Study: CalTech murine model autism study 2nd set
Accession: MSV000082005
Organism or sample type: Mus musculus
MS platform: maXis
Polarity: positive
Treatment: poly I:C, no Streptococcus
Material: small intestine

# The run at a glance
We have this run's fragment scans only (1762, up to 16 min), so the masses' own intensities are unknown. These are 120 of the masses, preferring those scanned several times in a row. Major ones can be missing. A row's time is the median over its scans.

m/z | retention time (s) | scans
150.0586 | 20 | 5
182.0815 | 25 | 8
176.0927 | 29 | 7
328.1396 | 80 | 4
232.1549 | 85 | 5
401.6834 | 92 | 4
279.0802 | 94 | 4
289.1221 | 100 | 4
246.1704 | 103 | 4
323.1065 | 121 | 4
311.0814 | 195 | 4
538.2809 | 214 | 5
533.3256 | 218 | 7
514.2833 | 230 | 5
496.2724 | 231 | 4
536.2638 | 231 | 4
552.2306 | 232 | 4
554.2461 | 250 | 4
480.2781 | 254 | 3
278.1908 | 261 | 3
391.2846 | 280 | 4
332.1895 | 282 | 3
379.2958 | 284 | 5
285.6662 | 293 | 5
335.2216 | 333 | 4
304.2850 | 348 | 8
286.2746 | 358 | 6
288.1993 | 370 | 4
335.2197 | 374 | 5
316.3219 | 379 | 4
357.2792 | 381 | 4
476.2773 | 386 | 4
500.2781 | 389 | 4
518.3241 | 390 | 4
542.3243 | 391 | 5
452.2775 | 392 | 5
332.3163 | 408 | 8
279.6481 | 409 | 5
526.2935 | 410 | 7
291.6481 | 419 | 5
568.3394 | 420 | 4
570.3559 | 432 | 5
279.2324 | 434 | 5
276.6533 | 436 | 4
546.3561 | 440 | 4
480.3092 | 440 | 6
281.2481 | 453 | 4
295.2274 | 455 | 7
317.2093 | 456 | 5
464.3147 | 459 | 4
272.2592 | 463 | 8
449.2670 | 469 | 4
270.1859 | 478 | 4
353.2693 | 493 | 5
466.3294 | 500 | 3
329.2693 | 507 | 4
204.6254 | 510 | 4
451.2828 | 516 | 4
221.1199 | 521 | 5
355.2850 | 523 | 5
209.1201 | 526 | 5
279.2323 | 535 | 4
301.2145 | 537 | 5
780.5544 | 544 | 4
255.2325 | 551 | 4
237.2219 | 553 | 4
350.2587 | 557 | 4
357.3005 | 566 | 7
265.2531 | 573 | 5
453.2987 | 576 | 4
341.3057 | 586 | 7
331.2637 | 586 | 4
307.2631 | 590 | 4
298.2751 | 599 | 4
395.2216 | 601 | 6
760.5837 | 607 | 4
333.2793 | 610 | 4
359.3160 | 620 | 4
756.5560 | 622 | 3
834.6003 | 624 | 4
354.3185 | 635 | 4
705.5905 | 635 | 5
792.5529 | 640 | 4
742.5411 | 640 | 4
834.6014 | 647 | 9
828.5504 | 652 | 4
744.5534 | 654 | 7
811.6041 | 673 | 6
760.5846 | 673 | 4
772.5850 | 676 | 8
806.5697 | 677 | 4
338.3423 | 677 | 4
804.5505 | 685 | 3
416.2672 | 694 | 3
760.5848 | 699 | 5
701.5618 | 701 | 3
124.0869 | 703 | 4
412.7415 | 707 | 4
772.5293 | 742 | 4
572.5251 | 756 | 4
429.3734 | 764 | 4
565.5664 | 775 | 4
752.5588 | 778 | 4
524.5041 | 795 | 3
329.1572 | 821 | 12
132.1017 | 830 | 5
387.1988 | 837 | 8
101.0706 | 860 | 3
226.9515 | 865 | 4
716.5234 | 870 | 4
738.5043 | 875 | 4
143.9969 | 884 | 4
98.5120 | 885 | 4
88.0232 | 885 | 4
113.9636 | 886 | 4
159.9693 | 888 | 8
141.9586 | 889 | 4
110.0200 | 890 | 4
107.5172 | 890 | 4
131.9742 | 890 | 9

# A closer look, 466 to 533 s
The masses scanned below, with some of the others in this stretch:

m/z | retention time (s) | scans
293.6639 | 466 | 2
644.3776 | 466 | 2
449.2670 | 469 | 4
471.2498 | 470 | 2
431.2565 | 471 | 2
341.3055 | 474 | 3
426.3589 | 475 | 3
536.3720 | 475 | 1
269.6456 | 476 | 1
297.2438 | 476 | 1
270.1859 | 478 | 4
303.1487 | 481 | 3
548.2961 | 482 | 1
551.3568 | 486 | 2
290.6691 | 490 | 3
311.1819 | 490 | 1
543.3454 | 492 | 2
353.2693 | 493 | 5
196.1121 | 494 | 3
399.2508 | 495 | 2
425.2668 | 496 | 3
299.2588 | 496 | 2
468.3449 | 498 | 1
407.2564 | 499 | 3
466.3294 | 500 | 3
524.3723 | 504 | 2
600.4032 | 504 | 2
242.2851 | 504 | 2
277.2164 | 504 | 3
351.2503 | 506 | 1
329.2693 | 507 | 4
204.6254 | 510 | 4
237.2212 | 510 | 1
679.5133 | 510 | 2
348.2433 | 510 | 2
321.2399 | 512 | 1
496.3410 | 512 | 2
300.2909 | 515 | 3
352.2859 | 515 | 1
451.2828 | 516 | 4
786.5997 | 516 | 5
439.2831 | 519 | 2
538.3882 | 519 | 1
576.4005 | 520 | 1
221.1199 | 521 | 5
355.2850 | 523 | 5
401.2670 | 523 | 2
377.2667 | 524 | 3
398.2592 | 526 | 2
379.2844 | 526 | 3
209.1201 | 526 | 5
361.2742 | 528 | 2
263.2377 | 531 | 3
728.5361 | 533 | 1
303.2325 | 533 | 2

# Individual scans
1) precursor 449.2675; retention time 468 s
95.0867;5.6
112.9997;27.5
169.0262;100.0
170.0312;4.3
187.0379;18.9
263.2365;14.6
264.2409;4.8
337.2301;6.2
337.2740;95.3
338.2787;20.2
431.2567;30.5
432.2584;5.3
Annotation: Tentatively CCCCCC=CCC=CCCCCCCCC(=O)OCC(O)COP(=O)(O)OC or a related isomer (C22H41O7P, [M+H]+).
Chance of each structure for C22H41O7P [M+H]+:
CCCCCC=CCC=CCCCCCCCC(=O)OCC(O)COP(=O)(O)OC: 0.34
CCCCCC=CCC=CCCCCCCCC(=O)OC(CO)COP(=O)(O)OC (in silico): 0.04
not listed: 0.62
Assigned peaks:
112.9997: CH6O4P+
169.0262: C4H10O5P+
263.2365: C18H31O+
337.2740: C21H37O3+
431.2567: C22H40O6P+ (loss of H2O)

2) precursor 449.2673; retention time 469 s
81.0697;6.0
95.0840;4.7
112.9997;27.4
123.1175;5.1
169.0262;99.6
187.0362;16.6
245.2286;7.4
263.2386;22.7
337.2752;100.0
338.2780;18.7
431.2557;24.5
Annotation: Ion formula C22H42O7P+; adduct and structure open.
Assigned peaks:
81.0697: C6H9+
112.9997: CH6O4P+
123.1175: C9H15+
169.0262: C4H10O5P+
187.0362: C4H12O6P+
431.2557: C22H40O6P+ (loss of H2O)

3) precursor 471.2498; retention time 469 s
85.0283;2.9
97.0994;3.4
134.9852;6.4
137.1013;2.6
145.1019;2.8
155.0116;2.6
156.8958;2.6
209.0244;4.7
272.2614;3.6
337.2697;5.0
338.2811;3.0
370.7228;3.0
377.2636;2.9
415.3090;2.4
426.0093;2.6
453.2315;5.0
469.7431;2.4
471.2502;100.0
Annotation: Comes out with scan 1, and the two masses fit one molecule, C22H41O7P, as [M+H]+ there and [M+Na]+ here. The ion is then C22H41NaO7P+.

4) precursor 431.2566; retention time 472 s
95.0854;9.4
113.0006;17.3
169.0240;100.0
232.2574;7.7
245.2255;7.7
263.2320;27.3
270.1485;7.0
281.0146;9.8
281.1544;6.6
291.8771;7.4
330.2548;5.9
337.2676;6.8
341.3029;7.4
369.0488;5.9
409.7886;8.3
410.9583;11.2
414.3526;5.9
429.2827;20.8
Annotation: Comes out with scan 1, and the two masses fit one molecule, C22H41O7P, as [M+H]+ there and [M+H-H2O]+ here. Going by this scan only: Fragments with one fitting formula: 169.0240 C6H5N2O4+, 95.0854 C7H11+.

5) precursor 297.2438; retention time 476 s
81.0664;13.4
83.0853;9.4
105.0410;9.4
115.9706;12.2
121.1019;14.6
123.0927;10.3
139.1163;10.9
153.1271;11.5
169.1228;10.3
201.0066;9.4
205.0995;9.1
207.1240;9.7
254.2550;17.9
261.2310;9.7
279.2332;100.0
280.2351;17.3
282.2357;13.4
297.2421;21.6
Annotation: Ion formula probably C18H33O3+.

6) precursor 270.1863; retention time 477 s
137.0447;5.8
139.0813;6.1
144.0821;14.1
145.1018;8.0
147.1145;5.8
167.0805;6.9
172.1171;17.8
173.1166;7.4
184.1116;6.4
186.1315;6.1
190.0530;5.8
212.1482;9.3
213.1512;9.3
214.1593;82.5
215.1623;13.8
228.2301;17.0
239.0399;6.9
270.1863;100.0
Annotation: C18H24NO+; most likely C18H23NO as [M+H]+. No structure assigned. This scan alone may not settle the call.
Assigned peaks:
145.1018: C11H13+
184.1116: C13H14N+ (loss of C5H10O)
213.1512: C15H19N+•
214.1593: C15H20N+ (loss of C3H4O)
270.1863: precursor

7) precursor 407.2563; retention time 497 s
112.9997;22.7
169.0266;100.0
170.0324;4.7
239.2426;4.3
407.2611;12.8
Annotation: Ion formula C20H40O6P+; adduct and structure open. Another ion of the same compound would help confirm this.
Assigned peaks:
112.9997: CH6O4P+
169.0266: C4H10O5P+

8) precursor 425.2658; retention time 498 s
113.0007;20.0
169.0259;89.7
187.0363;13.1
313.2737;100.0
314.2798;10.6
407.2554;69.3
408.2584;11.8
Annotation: Tentatively CCCCCCCCCCCCCCCC(=O)OCC(O)COP(=O)(O)OC or a related isomer (C20H41O7P, [M+H]+). Class: Glycerophospholipids.
Chance of each structure for C20H41O7P [M+H]+:
CCCCCCCCCCCCCCCC(=O)OCC(O)COP(=O)(O)OC: 0.39
CCCCCCCCCCCCCCCC(=O)OC(CO)COP(=O)(O)OC (in silico): 0.04
not listed: 0.57
Assigned peaks:
113.0007: CH6O4P+
169.0259: C4H10O5P+
187.0363: C4H12O6P+
313.2737: C19H37O3+
407.2554: C20H40O6P+ (loss of H2O)

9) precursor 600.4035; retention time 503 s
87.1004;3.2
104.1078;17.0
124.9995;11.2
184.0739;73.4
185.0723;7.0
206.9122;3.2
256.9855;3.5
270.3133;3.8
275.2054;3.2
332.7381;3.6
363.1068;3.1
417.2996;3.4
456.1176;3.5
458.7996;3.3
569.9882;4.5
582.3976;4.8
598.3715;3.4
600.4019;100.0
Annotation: Lipid: LPC 24:4 (C32H58NO7P, [M+H]+).
Assigned peaks:
104.1078: C5H14NO+
124.9995: C2H6O4P+
184.0739: C5H15NO4P+
417.2996: C26H41O4+
600.4019: precursor

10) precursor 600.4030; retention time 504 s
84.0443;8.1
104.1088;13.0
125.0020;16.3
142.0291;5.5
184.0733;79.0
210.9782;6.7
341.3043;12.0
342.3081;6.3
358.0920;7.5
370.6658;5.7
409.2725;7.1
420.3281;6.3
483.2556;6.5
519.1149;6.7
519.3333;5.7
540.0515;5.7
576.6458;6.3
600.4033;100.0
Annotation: C32H59NO7P+; most likely C32H58NO7P as [M+H]+. No structure assigned. Class: Glycerophospholipids.
Assigned peaks:
84.0443: C4H6NO+
184.0733: C5H15NO4P+
341.3043: C21H41O3+
409.2725: C20H42O6P+
600.4033: precursor

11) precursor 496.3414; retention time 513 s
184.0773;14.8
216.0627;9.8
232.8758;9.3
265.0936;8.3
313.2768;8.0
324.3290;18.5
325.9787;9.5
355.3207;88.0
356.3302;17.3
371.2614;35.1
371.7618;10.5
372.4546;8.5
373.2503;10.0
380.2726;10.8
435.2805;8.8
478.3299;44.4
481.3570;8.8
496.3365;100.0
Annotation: Level 4: C24H51NO7P+.
Assigned peaks:
216.0627: C5H15NO6P+
355.3207: C22H43O3+
478.3299: C24H49NO6P+ (loss of H2O)
496.3365: precursor

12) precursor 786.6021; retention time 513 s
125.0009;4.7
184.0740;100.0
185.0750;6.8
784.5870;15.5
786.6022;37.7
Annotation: Level 3: PC 36:2 | C44H84NO8P | [M+H]+.
Assigned peaks:
184.0740: C5H15NO4P+
786.6022: precursor

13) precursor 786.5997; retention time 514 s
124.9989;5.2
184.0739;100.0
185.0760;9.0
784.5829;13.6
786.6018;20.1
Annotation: Level 3: PC 36:2 | C44H84NO8P | [M+H]+. Sum composition; the individual chains are not resolved.
Assigned peaks:
124.9989: C2H6O4P+
184.0739: C5H15NO4P+
786.6018: precursor

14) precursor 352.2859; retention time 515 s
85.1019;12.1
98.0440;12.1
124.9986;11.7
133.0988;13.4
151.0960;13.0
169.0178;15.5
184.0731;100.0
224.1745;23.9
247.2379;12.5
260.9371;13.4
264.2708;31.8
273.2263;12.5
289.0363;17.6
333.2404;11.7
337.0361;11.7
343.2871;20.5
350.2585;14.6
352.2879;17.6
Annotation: No confident match or formula.

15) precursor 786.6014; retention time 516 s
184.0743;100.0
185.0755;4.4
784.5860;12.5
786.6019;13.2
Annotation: [M+H]+ of PC 36:2, C44H84NO8P (rule-based lipid annotation). Sum composition; the individual chains are not resolved.
Assigned peaks:
184.0743: C5H15NO4P+
786.6019: precursor

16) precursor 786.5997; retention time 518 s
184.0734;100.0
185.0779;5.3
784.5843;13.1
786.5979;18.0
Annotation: Lipid: PC 36:2 (C44H84NO8P, [M+H]+). Only the total of carbons and double bonds is known.
Assigned peaks:
184.0734: C5H15NO4P+
786.5979: precursor

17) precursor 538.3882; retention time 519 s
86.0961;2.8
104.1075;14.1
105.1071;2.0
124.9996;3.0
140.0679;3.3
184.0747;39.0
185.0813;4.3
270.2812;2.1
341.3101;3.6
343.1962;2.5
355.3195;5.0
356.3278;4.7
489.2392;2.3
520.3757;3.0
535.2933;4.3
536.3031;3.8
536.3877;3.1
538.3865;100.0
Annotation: LPC 19:0, C27H56NO7P, [M+H]+; lysophosphatidylcholine by its class-specific fragments.
Assigned peaks:
86.0961: C5H12N+
104.1075: C5H14NO+
124.9996: C2H6O4P+
185.0813: C9H13O4+
355.3195: C22H43O3+
520.3757: C27H55NO6P+ (loss of H2O)
538.3865: precursor

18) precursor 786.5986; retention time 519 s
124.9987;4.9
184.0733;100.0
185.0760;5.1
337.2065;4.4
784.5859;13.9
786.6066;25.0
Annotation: [M+H]+ of PC 36:2, C44H84NO8P (rule-based lipid annotation). Only the total of carbons and double bonds is known.
Assigned peaks:
184.0733: C5H15NO4P+
786.6066: precursor

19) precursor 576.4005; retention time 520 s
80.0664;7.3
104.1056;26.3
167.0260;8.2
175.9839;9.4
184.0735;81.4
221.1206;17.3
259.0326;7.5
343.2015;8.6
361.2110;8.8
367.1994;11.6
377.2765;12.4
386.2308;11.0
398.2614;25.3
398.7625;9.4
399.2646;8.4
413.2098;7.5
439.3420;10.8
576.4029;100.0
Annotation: [M+H]+ of LPC 22:2, C30H58NO7P (rule-based lipid annotation).
Assigned peaks:
184.0735: C5H15NO4P+
221.1206: C16H15N+•
386.2308: C16H37NO7P+
576.4029: precursor

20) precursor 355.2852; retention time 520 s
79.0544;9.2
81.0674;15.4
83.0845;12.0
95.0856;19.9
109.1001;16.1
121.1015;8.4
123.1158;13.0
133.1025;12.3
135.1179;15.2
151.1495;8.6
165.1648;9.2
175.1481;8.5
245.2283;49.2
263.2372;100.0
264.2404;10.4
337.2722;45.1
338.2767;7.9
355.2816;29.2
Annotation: Lipid MG 18:2 (C21H38O4, [M+H]+), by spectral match.
Assigned peaks:
79.0544: C6H7+
95.0856: C7H11+
121.1015: C9H13+
135.1179: C10H15+
165.1648: C12H21+
175.1481: C13H19+
263.2372: C18H31O+ (loss of C3H8O3)
355.2816: precursor

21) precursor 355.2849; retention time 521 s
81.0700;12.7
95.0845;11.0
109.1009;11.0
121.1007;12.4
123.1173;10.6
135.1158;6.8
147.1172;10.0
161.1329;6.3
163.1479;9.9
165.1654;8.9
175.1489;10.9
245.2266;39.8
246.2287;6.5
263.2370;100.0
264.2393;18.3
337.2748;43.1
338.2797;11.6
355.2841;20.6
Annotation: MG 18:2, C21H38O4, [M+H]+ (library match).
Assigned peaks:
81.0700: C6H9+
109.1009: C8H13+
121.1007: C9H13+
123.1173: C9H15+
147.1172: C11H15+
161.1329: C12H17+
163.1479: C12H19+
175.1489: C13H19+
245.2266: C18H29+
263.2370: C18H31O+ (loss of C3H8O3)
337.2748: C21H37O3+ (loss of H2O)
355.2841: precursor

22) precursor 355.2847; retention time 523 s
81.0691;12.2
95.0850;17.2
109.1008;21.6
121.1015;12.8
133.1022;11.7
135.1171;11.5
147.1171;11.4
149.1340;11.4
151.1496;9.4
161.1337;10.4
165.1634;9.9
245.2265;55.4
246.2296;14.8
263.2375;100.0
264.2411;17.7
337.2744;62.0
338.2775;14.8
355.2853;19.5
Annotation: Lipid MG 18:2 (C21H38O4, [M+H]+), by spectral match. The chain is known only by its carbons and double bonds.
Assigned peaks:
81.0691: C6H9+
95.0850: C7H11+
109.1008: C8H13+
121.1015: C9H13+
133.1022: C10H13+
135.1171: C10H15+
147.1171: C11H15+
165.1634: C12H21+
245.2265: C18H29+
263.2375: C18H31O+ (loss of C3H8O3)
337.2744: C21H37O3+ (loss of H2O)
355.2853: precursor

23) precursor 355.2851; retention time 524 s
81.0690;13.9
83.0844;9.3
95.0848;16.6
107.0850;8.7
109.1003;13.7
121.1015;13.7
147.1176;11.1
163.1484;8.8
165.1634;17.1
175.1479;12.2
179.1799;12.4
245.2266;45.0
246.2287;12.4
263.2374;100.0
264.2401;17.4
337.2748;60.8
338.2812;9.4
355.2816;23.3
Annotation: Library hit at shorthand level: MG 18:2 | C21H38O4 | [M+H]+.
Assigned peaks:
81.0690: C6H9+
95.0848: C7H11+
107.0850: C8H11+
109.1003: C8H13+
121.1015: C9H13+
147.1176: C11H15+
163.1484: C12H19+
165.1634: C12H21+
175.1479: C13H19+
179.1799: C13H23+
245.2266: C18H29+
263.2374: C18H31O+ (loss of C3H8O3)
337.2748: C21H37O3+ (loss of H2O)
355.2816: precursor

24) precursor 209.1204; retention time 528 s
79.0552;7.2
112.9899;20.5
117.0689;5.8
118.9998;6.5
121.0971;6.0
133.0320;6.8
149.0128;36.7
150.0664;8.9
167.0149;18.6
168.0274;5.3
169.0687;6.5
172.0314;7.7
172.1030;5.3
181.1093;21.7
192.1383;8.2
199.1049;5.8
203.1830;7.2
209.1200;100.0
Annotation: No confident match or formula.

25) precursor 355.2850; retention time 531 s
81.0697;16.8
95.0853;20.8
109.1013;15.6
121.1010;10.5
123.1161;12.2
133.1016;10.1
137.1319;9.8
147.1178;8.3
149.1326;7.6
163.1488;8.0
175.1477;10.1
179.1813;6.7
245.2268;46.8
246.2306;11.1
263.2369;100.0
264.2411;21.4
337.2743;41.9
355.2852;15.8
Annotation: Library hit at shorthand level: MG 18:2 | C21H38O4 | [M+H]+.
Assigned peaks:
81.0697: C6H9+
95.0853: C7H11+
109.1013: C8H13+
121.1010: C9H13+
123.1161: C9H15+
133.1016: C10H13+
137.1319: C10H17+
147.1178: C11H15+
149.1326: C11H17+
163.1488: C12H19+
175.1477: C13H19+
245.2268: C18H29+
263.2369: C18H31O+ (loss of C3H8O3)
337.2743: C21H37O3+ (loss of H2O)
355.2852: precursor

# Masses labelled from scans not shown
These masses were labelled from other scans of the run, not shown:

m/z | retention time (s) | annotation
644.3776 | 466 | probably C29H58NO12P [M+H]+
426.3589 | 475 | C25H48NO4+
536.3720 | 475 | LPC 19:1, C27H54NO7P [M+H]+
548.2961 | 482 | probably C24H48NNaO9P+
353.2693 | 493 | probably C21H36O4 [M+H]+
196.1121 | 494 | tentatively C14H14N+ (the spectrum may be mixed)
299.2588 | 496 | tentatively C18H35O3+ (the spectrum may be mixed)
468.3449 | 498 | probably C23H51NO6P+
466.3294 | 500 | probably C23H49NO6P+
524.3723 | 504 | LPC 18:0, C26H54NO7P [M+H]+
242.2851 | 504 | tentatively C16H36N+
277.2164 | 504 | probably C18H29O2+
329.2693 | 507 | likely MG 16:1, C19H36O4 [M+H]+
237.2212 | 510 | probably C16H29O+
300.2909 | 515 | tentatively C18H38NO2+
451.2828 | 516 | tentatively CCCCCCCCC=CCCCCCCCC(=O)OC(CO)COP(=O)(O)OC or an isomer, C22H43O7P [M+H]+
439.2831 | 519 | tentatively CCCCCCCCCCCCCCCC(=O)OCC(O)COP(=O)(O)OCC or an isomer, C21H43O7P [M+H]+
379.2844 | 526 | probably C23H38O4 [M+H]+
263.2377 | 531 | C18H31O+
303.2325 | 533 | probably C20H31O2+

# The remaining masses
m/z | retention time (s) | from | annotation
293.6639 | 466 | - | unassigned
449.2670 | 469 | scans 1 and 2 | tentatively CCCCCC=CCC=CCCCCCCCC(=O)OCC(O)COP(=O)(O)OC or an isomer, C22H41O7P [M+H]+
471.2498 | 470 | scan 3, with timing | probably [M+Na]+ of the molecule that gives 449.2670 (tentatively CCCCCC=CCC=CCCCCCCCC(=O)OCC(O)COP(=O)(O)OC or an isomer)
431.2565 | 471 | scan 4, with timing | probably [M+H-H2O]+ of the molecule that gives 449.2670 (tentatively CCCCCC=CCC=CCCCCCCCC(=O)OCC(O)COP(=O)(O)OC or an isomer)
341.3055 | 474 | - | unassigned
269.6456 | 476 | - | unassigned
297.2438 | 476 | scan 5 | tentatively C18H33O3+
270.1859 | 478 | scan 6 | probably C18H23NO [M+H]+
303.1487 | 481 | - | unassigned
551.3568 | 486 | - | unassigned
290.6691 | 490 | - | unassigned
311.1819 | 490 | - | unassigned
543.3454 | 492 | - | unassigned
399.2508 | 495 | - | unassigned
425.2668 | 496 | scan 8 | tentatively CCCCCCCCCCCCCCCC(=O)OCC(O)COP(=O)(O)OC or an isomer, C20H41O7P [M+H]+
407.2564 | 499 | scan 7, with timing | probably [M+H-H2O]+ of the molecule that gives 425.2668 (tentatively CCCCCCCCCCCCCCCC(=O)OCC(O)COP(=O)(O)OC or an isomer)
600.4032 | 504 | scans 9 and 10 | LPC 24:4, C32H58NO7P [M+H]+
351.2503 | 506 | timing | probably [M+Na]+ of the molecule that gives 329.2693 (likely MG 16:1)
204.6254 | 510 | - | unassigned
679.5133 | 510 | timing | probably [2M+Na]+ of the molecule that gives 329.2693 (likely MG 16:1)
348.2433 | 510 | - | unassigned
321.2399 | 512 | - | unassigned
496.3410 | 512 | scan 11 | C24H51NO7P+
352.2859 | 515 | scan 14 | unassigned
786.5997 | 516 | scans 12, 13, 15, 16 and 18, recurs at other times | PC 36:2, C44H84NO8P [M+H]+ (perhaps background, or a peak's tail)
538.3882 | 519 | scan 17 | LPC 19:0, C27H56NO7P [M+H]+
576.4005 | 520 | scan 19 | LPC 22:2, C30H58NO7P [M+H]+
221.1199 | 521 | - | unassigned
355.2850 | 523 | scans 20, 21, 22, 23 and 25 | putatively MG 18:2, C21H38O4 [M+H]+
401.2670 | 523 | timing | probably [M+Na]+ of the molecule that gives 379.2844 (C23H38O4)
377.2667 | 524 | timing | probably [M+Na]+ of the molecule that gives 355.2850 (putatively MG 18:2)
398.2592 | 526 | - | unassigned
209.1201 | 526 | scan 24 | unassigned
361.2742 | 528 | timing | probably [M+H-H2O]+ of the molecule that gives 379.2844 (C23H38O4)
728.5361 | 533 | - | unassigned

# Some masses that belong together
- At 469 s, 3 masses probably come from one molecule, tentatively CCCCCC=CCC=CCCCCCCCC(=O)OCC(O)COP(=O)(O)OC or an isomer (C22H41O7P): 449.2670 [M+H]+, 471.2498 [M+Na]+ and 431.2565 [M+H-H2O]+.
- At 496 s, 2 masses probably come from one molecule, tentatively CCCCCCCCCCCCCCCC(=O)OCC(O)COP(=O)(O)OC or an isomer (C20H41O7P): 425.2668 [M+H]+ and 407.2564 [M+H-H2O]+.
- At 507 s, 3 masses probably come from one molecule, likely MG 16:1 (C19H36O4): 329.2693 [M+H]+, 351.2503 [M+Na]+ and 679.5133 [2M+Na]+.
- At 523 s, 2 masses probably come from one molecule, putatively MG 18:2 (C21H38O4): 355.2850 [M+H]+ and 377.2667 [M+Na]+.
- At 526 s, 3 masses probably come from one molecule, C23H38O4: 379.2844 [M+H]+, 401.2670 [M+Na]+ and 361.2742 [M+H-H2O]+.